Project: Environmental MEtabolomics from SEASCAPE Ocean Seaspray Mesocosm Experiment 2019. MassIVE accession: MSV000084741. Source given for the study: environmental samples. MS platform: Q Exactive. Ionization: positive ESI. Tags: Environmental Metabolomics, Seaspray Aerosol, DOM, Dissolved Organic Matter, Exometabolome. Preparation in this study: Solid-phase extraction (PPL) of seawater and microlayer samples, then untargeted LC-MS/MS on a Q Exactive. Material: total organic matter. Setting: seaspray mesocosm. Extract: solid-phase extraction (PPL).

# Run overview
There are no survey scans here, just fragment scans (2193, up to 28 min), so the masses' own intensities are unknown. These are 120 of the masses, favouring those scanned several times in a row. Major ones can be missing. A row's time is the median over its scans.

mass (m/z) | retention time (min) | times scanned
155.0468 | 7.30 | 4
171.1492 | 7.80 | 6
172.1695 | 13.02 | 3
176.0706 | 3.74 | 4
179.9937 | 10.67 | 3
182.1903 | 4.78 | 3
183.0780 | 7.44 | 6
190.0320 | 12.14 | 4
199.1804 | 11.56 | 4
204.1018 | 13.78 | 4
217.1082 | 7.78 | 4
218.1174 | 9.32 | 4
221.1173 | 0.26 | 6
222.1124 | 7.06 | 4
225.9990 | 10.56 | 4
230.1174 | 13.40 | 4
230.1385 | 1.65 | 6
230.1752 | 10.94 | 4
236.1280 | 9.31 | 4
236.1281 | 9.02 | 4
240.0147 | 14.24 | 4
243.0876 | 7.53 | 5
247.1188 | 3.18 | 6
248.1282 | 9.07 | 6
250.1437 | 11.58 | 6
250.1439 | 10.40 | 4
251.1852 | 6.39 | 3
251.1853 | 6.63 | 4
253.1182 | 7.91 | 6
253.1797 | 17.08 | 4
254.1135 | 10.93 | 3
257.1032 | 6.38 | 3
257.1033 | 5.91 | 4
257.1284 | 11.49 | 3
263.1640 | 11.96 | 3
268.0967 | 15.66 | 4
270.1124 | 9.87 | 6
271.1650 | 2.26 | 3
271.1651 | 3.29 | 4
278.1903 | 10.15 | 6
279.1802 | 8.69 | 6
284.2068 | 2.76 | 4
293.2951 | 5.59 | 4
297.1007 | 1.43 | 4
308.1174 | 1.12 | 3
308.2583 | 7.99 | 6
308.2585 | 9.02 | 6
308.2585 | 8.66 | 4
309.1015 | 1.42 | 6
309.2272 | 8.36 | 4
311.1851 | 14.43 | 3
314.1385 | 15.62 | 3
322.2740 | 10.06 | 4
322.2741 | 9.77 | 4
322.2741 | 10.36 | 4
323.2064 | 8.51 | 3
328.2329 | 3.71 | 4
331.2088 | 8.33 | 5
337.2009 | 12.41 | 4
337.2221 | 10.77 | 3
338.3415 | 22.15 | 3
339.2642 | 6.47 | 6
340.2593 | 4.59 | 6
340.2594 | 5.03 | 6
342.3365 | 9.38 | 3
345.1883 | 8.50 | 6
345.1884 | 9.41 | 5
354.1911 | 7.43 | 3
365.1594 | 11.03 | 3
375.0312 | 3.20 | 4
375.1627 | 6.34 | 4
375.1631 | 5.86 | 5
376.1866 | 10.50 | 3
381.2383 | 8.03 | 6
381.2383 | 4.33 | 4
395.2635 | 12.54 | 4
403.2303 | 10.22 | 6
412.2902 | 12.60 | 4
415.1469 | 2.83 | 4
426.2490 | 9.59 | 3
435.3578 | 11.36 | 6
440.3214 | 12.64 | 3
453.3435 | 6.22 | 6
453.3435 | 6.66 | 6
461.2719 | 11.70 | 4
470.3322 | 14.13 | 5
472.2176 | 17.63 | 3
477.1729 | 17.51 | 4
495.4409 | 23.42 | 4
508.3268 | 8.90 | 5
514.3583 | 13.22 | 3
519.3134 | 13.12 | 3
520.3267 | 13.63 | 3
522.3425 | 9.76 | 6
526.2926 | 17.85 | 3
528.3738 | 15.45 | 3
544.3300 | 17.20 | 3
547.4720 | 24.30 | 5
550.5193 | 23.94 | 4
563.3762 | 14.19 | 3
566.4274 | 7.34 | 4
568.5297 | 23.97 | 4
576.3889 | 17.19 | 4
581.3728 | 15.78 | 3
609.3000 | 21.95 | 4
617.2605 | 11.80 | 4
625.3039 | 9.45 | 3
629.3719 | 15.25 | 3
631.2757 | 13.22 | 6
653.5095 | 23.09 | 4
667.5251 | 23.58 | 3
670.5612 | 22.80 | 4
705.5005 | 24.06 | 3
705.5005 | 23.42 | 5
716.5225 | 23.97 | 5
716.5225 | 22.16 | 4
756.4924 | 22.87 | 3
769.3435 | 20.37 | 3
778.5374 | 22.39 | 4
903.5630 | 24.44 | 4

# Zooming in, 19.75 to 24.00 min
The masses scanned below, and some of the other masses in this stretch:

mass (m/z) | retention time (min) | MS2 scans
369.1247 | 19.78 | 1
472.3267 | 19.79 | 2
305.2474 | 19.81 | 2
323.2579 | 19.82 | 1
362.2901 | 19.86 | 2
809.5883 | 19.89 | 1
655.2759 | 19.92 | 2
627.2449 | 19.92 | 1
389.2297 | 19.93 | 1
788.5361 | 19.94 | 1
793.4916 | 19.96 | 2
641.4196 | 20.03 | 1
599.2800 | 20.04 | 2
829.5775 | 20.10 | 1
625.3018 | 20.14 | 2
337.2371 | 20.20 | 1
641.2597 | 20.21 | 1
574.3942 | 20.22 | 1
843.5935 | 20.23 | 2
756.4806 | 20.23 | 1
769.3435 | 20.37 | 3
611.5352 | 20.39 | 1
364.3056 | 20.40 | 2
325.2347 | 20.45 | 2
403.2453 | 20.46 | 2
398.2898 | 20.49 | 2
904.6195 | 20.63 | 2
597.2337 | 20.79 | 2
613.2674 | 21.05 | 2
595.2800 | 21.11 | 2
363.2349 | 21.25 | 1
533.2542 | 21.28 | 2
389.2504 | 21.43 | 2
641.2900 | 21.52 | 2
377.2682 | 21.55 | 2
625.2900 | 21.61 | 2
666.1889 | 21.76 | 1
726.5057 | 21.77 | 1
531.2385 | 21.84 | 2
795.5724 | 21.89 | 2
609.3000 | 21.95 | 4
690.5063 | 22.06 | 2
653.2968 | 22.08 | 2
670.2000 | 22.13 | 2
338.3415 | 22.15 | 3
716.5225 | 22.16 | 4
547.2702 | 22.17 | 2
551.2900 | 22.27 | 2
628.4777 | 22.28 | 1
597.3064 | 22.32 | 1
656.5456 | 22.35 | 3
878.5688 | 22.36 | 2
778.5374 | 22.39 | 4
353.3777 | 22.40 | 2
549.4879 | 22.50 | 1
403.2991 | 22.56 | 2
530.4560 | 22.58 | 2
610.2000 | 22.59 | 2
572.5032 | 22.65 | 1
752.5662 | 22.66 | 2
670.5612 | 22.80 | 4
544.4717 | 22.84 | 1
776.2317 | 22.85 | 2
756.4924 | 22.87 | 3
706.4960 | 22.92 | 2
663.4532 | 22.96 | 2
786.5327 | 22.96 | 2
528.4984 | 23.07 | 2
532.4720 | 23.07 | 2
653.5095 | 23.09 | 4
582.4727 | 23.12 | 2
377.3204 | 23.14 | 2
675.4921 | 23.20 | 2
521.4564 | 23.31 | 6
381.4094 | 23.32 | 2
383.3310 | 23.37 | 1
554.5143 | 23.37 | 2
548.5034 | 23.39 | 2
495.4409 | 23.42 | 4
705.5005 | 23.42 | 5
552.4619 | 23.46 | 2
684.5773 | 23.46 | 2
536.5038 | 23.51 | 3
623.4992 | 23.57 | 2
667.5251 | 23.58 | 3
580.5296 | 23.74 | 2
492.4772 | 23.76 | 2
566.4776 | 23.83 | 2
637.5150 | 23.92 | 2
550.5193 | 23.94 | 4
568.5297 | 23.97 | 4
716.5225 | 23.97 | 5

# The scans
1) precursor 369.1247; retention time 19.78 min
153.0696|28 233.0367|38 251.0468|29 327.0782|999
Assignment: [M+H]+ of C21H21O4P; best candidate, uncertain: 2-Isopropylphenyl diphenyl phosphate, CC(C)c1ccccc1OP(=O)(Oc1ccccc1)Oc1ccccc1. Estimated probability 0.56. Likely class: Organic phosphoric acids and derivatives.
Possible structures for C21H21O4P [M+H]+ (probability):
- 56% 2-Isopropylphenyl diphenyl phosphate, CC(C)c1ccccc1OP(=O)(Oc1ccccc1)Oc1ccccc1
- 16% diphenyl (4-propan-2-ylphenyl) phosphate, CC(C)c1ccc(OP(=O)(Oc2ccccc2)Oc2ccccc2)cc1
- 28% none of these
Fragment ions:
- 327.0782: C18H16O4P+ loss of C3H6

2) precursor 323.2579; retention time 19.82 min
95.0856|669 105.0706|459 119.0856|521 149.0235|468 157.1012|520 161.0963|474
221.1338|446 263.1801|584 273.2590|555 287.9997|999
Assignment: Ion formula probably C20H35O3+. Estimated probability 0.77.
Possible structures for C20H34O3 [M+H]+ (probability):
- 5% Boletinin D, C=C(CO)C(O)CCC(C)=CCCC(C)=CCCC(C)=CCO
- 5% Darutigenol, CC1(C(O)CO)C=C2CCC3C(C)(C)C(O)CCC3(C)C2CC1
- 4% Boletinin B, C=C(CCC=C(C)CCC=C(C)CO)C(O)CCC(C)=CCO
- 86% none of these
Fragment ions:
- 161.0963: C11H13O+
- 157.1012: C12H13+
- 119.0856: C9H11+
- 105.0706: C8H9+
- 95.0856: C7H11+

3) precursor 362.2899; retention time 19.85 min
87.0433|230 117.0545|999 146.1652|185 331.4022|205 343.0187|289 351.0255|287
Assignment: Ion formula probably C19H40NO5+. This scan alone may not settle the call. Estimated probability 0.79.
Fragment ions:
- 117.0545: C5H9O3+
- 87.0433: C4H7O2+

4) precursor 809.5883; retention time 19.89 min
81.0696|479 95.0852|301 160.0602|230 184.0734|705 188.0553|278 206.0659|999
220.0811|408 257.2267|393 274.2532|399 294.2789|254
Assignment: By mass alone: 160.0602 C6H10NO4+, 95.0852 C7H11+, 81.0696 C6H9+. No confident formula. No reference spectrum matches.

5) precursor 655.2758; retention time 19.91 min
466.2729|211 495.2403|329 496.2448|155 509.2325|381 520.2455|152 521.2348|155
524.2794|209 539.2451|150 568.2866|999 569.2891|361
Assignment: Ion formula probably C36H39N4O8+. This scan alone may not settle the call. Estimated probability 0.72.
Fragment ions:
- 539.2451: C35H31N4O2+
- 524.2794: C34H38NO4+
- 495.2403: C32H33NO4+•
- 466.2729: C32H36NO2+

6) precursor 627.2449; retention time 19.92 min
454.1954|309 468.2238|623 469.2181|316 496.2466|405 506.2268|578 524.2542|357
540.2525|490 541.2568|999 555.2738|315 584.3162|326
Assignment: The ion is C34H35N4O8+. This scan alone may not settle the call.

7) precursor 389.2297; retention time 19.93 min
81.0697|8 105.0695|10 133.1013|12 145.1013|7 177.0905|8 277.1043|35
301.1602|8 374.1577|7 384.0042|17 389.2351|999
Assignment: By mass alone: 145.1013 C11H13+, 133.1013 C10H13+, 105.0695 C8H9+, 81.0697 C6H9+. No confident formula. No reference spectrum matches.

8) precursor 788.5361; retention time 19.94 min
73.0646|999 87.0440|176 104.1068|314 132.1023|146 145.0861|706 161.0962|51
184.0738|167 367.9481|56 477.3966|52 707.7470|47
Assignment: By mass alone: 145.0861 C7H13O3+, 104.1068 C5H14NO+, 87.0440 C4H7O2+, 73.0646 C4H9O+. Commonly read as 104.1068 (choline), though other structures fit. No confident formula. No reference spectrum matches.

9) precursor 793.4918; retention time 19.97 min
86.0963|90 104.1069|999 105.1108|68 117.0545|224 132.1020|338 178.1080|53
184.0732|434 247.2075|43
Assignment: By mass alone: 132.1020 C6H14NO2+, 117.0545 C5H9O3+, 104.1069 C5H14NO+, 86.0963 C5H12N+. Commonly read as 104.1069 (choline), though other structures fit. No confident formula. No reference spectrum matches.

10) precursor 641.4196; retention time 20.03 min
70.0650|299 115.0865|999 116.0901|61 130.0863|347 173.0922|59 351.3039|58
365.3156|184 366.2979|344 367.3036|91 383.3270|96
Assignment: By mass alone: 173.0922 C7H13N2O3+, 130.0863 C6H12NO2+, 115.0865 C5H11N2O+, 70.0650 C4H8N+. Commonly read as 70.0650 (proline immonium), though other structures fit. No confident formula. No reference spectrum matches.

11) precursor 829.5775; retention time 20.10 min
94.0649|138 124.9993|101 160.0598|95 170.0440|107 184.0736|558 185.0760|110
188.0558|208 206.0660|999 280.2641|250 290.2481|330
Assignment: By mass alone: 94.0649 C6H8N+. No confident formula. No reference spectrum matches.

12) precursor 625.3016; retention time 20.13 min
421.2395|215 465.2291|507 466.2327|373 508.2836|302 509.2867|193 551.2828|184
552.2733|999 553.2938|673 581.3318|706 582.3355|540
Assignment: Likely formula C36H40N4O6 ([M+H]+, ion C36H41N4O6+).

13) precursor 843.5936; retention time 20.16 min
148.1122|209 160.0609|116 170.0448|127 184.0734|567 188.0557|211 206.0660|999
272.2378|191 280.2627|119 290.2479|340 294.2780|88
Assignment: By mass alone: 170.0448 C7H8NO4+, 148.1122 C10H14N+. No confident formula. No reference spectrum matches.

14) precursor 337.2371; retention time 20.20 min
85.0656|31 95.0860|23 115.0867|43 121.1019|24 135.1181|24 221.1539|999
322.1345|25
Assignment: Likely formula C20H32O4 ([M+H]+, ion C20H33O4+). Estimated probability 0.90.
Fragment ions:
- 221.1539: C14H21O2+

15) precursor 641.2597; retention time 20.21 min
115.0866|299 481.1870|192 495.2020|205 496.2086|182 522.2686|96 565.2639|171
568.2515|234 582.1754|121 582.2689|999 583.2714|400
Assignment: Ion formula probably C35H37N4O8+. This scan alone may not settle the call.

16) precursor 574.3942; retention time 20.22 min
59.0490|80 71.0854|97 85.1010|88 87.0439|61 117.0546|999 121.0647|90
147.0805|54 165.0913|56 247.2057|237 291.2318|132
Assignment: Tentatively CCCCCCCCCc1ccc(OCCOCCOCCOCCOCCOCCOCC(=O)OC)cc1 or a related isomer (C30H52O9, [M+NH4]+). Estimated probability 0.53. Likely class: Phenol ethers.
Possible structures for C30H52O9 [M+NH4]+ (probability):
- 41% CCCCCCCCCc1ccc(OCCOCCOCCOCCOCCOCCOCC(=O)OC)cc1
- 19% CCCCCCCCCc1ccc(OCCOCCOCCOCCOCCOCCOCCC(=O)O)cc1
- 40% none of these
Fragment ions:
- 291.2318: C19H31O2+
- 247.2057: C17H27O+
- 165.0913: C10H13O2+
- 147.0805: C10H11O+
- 121.0647: C8H9O+
- 117.0546: C5H9O3+
- 87.0439: C4H7O2+
- 85.1010: C6H13+
- 71.0854: C5H11+
- 59.0490: C3H7O+

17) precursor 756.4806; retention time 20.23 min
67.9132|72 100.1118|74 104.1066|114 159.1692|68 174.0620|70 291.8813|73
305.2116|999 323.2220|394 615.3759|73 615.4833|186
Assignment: By mass alone: 104.1066 C5H14NO+, 100.1118 C6H14N+. No confident formula. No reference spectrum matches.

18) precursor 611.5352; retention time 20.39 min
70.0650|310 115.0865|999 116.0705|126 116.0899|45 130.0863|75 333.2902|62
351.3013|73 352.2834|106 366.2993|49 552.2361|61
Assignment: Likely formula C36H70N2O5 ([M+H]+, ion C36H71N2O5+). Estimated probability 0.96. Likely class: Carboxylic acids and derivatives.
Possible structures for C36H70N2O5 [M+H]+ (probability):
- 9% CCCCCCCCCCCCCCCC(=O)OC(CCCCCCC)CCCCCCC(=O)NC(CCCN)C(=O)O
- 6% CCCCCCCCCCCCCCCC(=O)OC(CCCCCCCCCCCC)CC(=O)NC(CCCN)C(=O)O (in silico)
- 85% none of these
Fragment ions:
- 366.2993: C22H40NO3+
- 352.2834: C21H38NO3+
- 351.3013: C21H39N2O2+
- 333.2902: C21H37N2O+
- 130.0863: C6H12NO2+
- 116.0705: C5H10NO2+
- 115.0865: C5H11N2O+
- 70.0650: C4H8N+

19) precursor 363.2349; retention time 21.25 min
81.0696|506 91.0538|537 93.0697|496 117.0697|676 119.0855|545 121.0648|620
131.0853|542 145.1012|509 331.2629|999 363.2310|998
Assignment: Tentative formulas, best first: C22H35O2S+ 0.86. If C22H35O2S+: fragments: 331.2629 C22H35O2+, 145.1012 C11H13+, 131.0853 C10H11+, 121.0648 C8H9O+, 119.0855 C9H11+, 117.0697 C9H9+, 93.0697 C7H9+, 91.0538 C7H7+, 81.0696 C6H9+. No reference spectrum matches.

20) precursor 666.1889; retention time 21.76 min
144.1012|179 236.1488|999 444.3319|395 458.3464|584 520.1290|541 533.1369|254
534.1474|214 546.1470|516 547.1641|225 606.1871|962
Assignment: Mass differences fit C5H8O4 to 534.1474. No confident formula. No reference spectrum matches.

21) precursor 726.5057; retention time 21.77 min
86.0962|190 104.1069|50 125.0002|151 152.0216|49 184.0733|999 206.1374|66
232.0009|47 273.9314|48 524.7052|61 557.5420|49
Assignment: [M+H]+ of PC 32:4, C40H72NO8P (rule-based lipid annotation).
Fragment ions:
- 232.0009: C7H7NO6P+
- 184.0733: C5H15NO4P+
- 125.0002: C2H6O4P+
- 104.1069: C5H14NO+
- 86.0962: C5H12N+

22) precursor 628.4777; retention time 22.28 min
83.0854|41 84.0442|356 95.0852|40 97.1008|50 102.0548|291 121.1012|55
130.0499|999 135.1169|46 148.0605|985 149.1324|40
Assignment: By mass alone: 148.0605 C5H10NO4+, 130.0499 C5H8NO3+, 121.1012 C9H13+, 102.0548 C4H8NO2+, 97.1008 C7H13+, 84.0442 C4H6NO+. Commonly read as 84.0442 (glutamate or glutamine fragment), though other structures fit. No confident formula. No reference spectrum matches.

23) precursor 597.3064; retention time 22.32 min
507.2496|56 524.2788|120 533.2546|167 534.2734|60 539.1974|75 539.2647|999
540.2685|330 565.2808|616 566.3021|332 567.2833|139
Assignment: Ion formula probably C35H41N4O5+. Another ion of the same compound would help confirm this. Estimated probability 0.68.
Fragment ions:
- 565.2808: C34H37N4O4+ loss of CH4O
- 539.2647: C32H35N4O4+ loss of C3H6O
- 534.2734: C34H36N3O3+ loss of CH5NO2
- 533.2546: C33H33N4O3+
- 524.2788: C34H38NO4+ loss of CH3N3O

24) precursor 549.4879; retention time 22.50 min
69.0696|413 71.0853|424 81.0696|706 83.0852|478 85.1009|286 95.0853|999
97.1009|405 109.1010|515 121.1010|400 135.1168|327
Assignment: The ion is C35H65O4+. Estimated probability 0.99. Likely class: Glycerolipids.
Fragment ions:
- 135.1168: C10H15+
- 121.1010: C9H13+
- 109.1010: C8H13+
- 97.1009: C7H13+
- 95.0853: C7H11+
- 85.1009: C6H13+
- 83.0852: C6H11+
- 81.0696: C6H9+
- 71.0853: C5H11+
- 69.0696: C5H9+

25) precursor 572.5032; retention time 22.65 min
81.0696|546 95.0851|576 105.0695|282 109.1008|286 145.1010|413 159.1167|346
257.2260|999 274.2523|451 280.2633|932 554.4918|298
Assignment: Ion formula probably C37H66NO3+. Estimated probability 0.78.
Fragment ions:
- 554.4918: C37H64NO2+ loss of H2O
- 280.2633: C18H34NO+
- 274.2523: C19H32N+
- 257.2260: C19H29+
- 159.1167: C12H15+
- 145.1010: C11H13+
- 109.1008: C8H13+
- 105.0695: C8H9+
- 95.0851: C7H11+
- 81.0696: C6H9+

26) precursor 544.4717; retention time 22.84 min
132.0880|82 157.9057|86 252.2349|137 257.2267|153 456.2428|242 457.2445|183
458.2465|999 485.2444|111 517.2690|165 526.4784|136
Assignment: The ion is C35H62NO3+. This scan alone may not settle the call. Much of the strong signal is not assigned to this ion.

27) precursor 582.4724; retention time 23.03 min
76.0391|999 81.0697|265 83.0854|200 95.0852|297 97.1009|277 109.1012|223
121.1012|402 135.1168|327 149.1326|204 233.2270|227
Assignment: Likely formula C34H63NO6 ([M+H]+, ion C34H64NO6+). Estimated probability 0.90. Likely class: Carboxylic acids and derivatives.
Fragment ions:
- 233.2270: C17H29+
- 149.1326: C11H17+
- 135.1168: C10H15+
- 121.1012: C9H13+
- 109.1012: C8H13+
- 97.1009: C7H13+
- 95.0852: C7H11+
- 83.0854: C6H11+
- 81.0697: C6H9+
- 76.0391: C2H6NO2+

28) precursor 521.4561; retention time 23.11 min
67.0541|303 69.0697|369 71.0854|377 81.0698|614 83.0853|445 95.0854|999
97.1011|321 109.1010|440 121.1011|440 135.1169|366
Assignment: Likely formula C33H62O5 ([M+H-H2O]+, ion C33H61O4+). Estimated probability 0.93. Likely class: Glycerolipids.
Fragment ions:
- 135.1169: C10H15+
- 121.1011: C9H13+
- 109.1010: C8H13+
- 97.1011: C7H13+
- 95.0854: C7H11+
- 83.0853: C6H11+
- 81.0698: C6H9+
- 71.0854: C5H11+
- 69.0697: C5H9+
- 67.0541: C5H7+

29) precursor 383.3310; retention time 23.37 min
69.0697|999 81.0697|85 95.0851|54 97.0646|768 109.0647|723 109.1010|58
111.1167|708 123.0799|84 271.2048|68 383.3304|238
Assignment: The ion is C27H43O+. Estimated probability 0.99. Likely class: Steroids and steroid derivatives.
Fragment ions:
- 383.3304: C27H43O+ precursor
- 271.2048: C19H27O+
- 123.0799: C8H11O+
- 111.1167: C8H15+
- 109.1010: C8H13+
- 109.0647: C7H9O+
- 97.0646: C6H9O+
- 95.0851: C7H11+
- 81.0697: C6H9+
- 69.0697: C5H9+

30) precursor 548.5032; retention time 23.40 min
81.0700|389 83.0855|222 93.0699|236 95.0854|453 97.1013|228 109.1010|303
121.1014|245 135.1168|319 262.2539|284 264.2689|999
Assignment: ceramide; Cer 18:1;O2/17:2; C35H65NO3; [M+H]+.
Fragment ions:
- 264.2689: C18H34N+
- 135.1168: C10H15+
- 121.1014: C9H13+
- 109.1010: C8H13+
- 97.1013: C7H13+
- 95.0854: C7H11+
- 93.0699: C7H9+
- 83.0855: C6H11+
- 81.0700: C6H9+

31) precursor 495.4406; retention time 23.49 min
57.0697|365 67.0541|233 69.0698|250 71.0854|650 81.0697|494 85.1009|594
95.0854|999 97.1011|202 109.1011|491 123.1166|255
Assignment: Likely formula C31H60O5 ([M+H-H2O]+, ion C31H59O4+). Estimated probability 0.99. Likely class: Glycerolipids.
Fragment ions:
- 123.1166: C9H15+
- 109.1011: C8H13+
- 97.1011: C7H13+
- 95.0854: C7H11+
- 85.1009: C6H13+
- 81.0697: C6H9+
- 71.0854: C5H11+
- 69.0698: C5H9+
- 67.0541: C5H7+
- 57.0697: C4H9+

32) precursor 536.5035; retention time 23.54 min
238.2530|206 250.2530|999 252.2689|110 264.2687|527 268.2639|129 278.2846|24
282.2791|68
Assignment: Cer 34:2;O2, C34H65NO3, [M+H]+; ceramide by its class-specific fragments.
Fragment ions:
- 282.2791: C18H36NO+
- 268.2639: C17H34NO+
- 264.2687: C18H34N+
- 252.2689: C17H34N+
- 250.2530: C17H32N+
- 238.2530: C16H32N+

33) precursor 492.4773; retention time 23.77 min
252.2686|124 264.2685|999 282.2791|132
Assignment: Level 3: Cer 18:1;O2/14:0 | C32H63NO3 | [M+H-H2O]+.
Fragment ions:
- 282.2791: C18H36NO+
- 264.2685: C18H34N+
- 252.2686: C17H34N+

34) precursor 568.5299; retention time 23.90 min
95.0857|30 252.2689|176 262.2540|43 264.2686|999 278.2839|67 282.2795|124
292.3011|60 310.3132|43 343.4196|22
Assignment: Likely formula C35H69NO4 ([M+H]+, ion C35H70NO4+). Estimated probability 0.99. Likely class: Sphingolipids.
Possible structures for C35H69NO4 [M+H]+ (probability):
- 20% CCCCCCCCCCCCCC=CC(O)C(CO)NC(=O)CCCCCCCCCCCCCCCOC
- 80% none of these
Fragment ions:
- 282.2795: C18H36NO+
- 278.2839: C19H36N+
- 264.2686: C18H34N+
- 252.2689: C17H34N+

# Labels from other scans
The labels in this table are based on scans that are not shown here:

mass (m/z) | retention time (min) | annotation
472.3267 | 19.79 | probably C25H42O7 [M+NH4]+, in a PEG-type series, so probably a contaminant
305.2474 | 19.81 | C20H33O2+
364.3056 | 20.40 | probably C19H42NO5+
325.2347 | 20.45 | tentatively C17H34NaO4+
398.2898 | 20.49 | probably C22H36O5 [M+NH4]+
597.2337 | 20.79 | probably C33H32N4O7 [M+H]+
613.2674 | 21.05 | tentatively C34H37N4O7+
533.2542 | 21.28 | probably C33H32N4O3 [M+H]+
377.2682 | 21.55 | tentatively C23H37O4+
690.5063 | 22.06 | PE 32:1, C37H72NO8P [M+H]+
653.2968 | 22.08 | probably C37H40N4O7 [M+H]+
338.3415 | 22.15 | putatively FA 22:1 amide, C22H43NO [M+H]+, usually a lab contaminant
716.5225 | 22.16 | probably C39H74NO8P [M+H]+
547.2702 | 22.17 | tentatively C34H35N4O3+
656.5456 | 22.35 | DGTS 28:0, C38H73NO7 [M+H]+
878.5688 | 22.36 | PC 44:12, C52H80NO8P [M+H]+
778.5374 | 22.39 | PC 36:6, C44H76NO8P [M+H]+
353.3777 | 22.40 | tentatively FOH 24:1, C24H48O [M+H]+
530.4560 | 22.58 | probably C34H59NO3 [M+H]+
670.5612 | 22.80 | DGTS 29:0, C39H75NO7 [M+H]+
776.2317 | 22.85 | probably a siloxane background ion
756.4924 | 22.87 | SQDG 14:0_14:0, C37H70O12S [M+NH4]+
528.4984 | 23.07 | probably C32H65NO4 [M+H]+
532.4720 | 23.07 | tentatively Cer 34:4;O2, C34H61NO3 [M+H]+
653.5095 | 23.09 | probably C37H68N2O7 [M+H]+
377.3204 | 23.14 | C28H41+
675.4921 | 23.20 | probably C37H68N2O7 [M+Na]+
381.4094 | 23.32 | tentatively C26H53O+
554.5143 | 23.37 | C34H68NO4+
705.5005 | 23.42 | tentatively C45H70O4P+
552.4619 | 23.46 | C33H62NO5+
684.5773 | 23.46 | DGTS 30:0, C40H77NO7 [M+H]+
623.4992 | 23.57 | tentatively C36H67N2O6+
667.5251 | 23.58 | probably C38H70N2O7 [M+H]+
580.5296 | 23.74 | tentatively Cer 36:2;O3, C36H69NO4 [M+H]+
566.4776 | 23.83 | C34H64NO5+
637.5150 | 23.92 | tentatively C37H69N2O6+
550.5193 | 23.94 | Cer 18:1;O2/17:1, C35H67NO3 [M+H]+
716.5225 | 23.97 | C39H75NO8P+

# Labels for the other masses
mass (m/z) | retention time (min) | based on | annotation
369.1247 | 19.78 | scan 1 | tentatively 2-Isopropylphenyl diphenyl phosphate, C21H21O4P [M+H]+, usually a lab contaminant
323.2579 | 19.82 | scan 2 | tentatively C20H35O3+
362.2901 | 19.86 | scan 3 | tentatively C19H40NO5+
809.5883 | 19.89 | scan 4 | not assigned
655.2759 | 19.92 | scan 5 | tentatively C36H39N4O8+
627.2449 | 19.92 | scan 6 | probably C34H35N4O8+
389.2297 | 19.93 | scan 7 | not assigned
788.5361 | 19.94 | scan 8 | not assigned
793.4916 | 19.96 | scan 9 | not assigned
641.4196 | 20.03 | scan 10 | not assigned
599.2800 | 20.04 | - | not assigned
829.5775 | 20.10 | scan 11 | not assigned
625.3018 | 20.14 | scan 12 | probably C36H40N4O6 [M+H]+
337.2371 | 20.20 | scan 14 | probably C20H32O4 [M+H]+
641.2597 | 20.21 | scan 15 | tentatively C35H37N4O8+
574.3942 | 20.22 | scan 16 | tentatively CCCCCCCCCc1ccc(OCCOCCOCCOCCOCCOCCOCC(=O)OC)cc1 or an isomer, C30H52O9 [M+NH4]+, usually a lab contaminant
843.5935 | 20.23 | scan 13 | not assigned
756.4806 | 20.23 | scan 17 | not assigned
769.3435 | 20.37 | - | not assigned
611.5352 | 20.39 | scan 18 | probably C36H70N2O5 [M+H]+
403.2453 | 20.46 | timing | probably [M+Na]+ of the molecule that gives 398.2898 (C22H36O5)
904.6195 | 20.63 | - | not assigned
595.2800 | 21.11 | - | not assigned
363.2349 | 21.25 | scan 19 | not assigned
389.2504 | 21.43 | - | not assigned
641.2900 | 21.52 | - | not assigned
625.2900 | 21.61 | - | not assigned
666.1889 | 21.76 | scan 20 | not assigned
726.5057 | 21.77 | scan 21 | PC 32:4, C40H72NO8P [M+H]+
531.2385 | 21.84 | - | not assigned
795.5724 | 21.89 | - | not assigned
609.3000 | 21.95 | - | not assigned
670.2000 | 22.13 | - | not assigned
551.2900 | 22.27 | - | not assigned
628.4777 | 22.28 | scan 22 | not assigned
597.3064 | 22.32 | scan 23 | tentatively C35H41N4O5+
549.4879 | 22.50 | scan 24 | C35H65O4+
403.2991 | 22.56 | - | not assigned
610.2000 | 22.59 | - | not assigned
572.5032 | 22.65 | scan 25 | tentatively C37H66NO3+
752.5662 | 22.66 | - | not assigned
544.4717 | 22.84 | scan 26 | probably C35H62NO3+ (the spectrum may be mixed)
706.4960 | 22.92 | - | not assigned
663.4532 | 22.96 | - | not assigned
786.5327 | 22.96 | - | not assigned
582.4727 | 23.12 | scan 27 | probably C34H63NO6 [M+H]+
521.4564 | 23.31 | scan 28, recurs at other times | probably C33H62O5 [M+H-H2O]+ (perhaps background, or a peak's tail)
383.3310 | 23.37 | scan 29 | C27H43O+
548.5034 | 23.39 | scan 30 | Cer 18:1;O2/17:2, C35H65NO3 [M+H]+
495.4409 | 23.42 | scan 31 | probably C31H60O5 [M+H-H2O]+
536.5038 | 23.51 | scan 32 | Cer 34:2;O2, C34H65NO3 [M+H]+
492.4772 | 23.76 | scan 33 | Cer 18:1;O2/14:0, C32H63NO3 [M+H-H2O]+
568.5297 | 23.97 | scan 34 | probably C35H69NO4 [M+H]+

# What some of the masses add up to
- At 20.49 min, 2 masses probably come from one molecule, C22H36O5: 398.2898 [M+NH4]+ and 403.2453 [M+Na]+.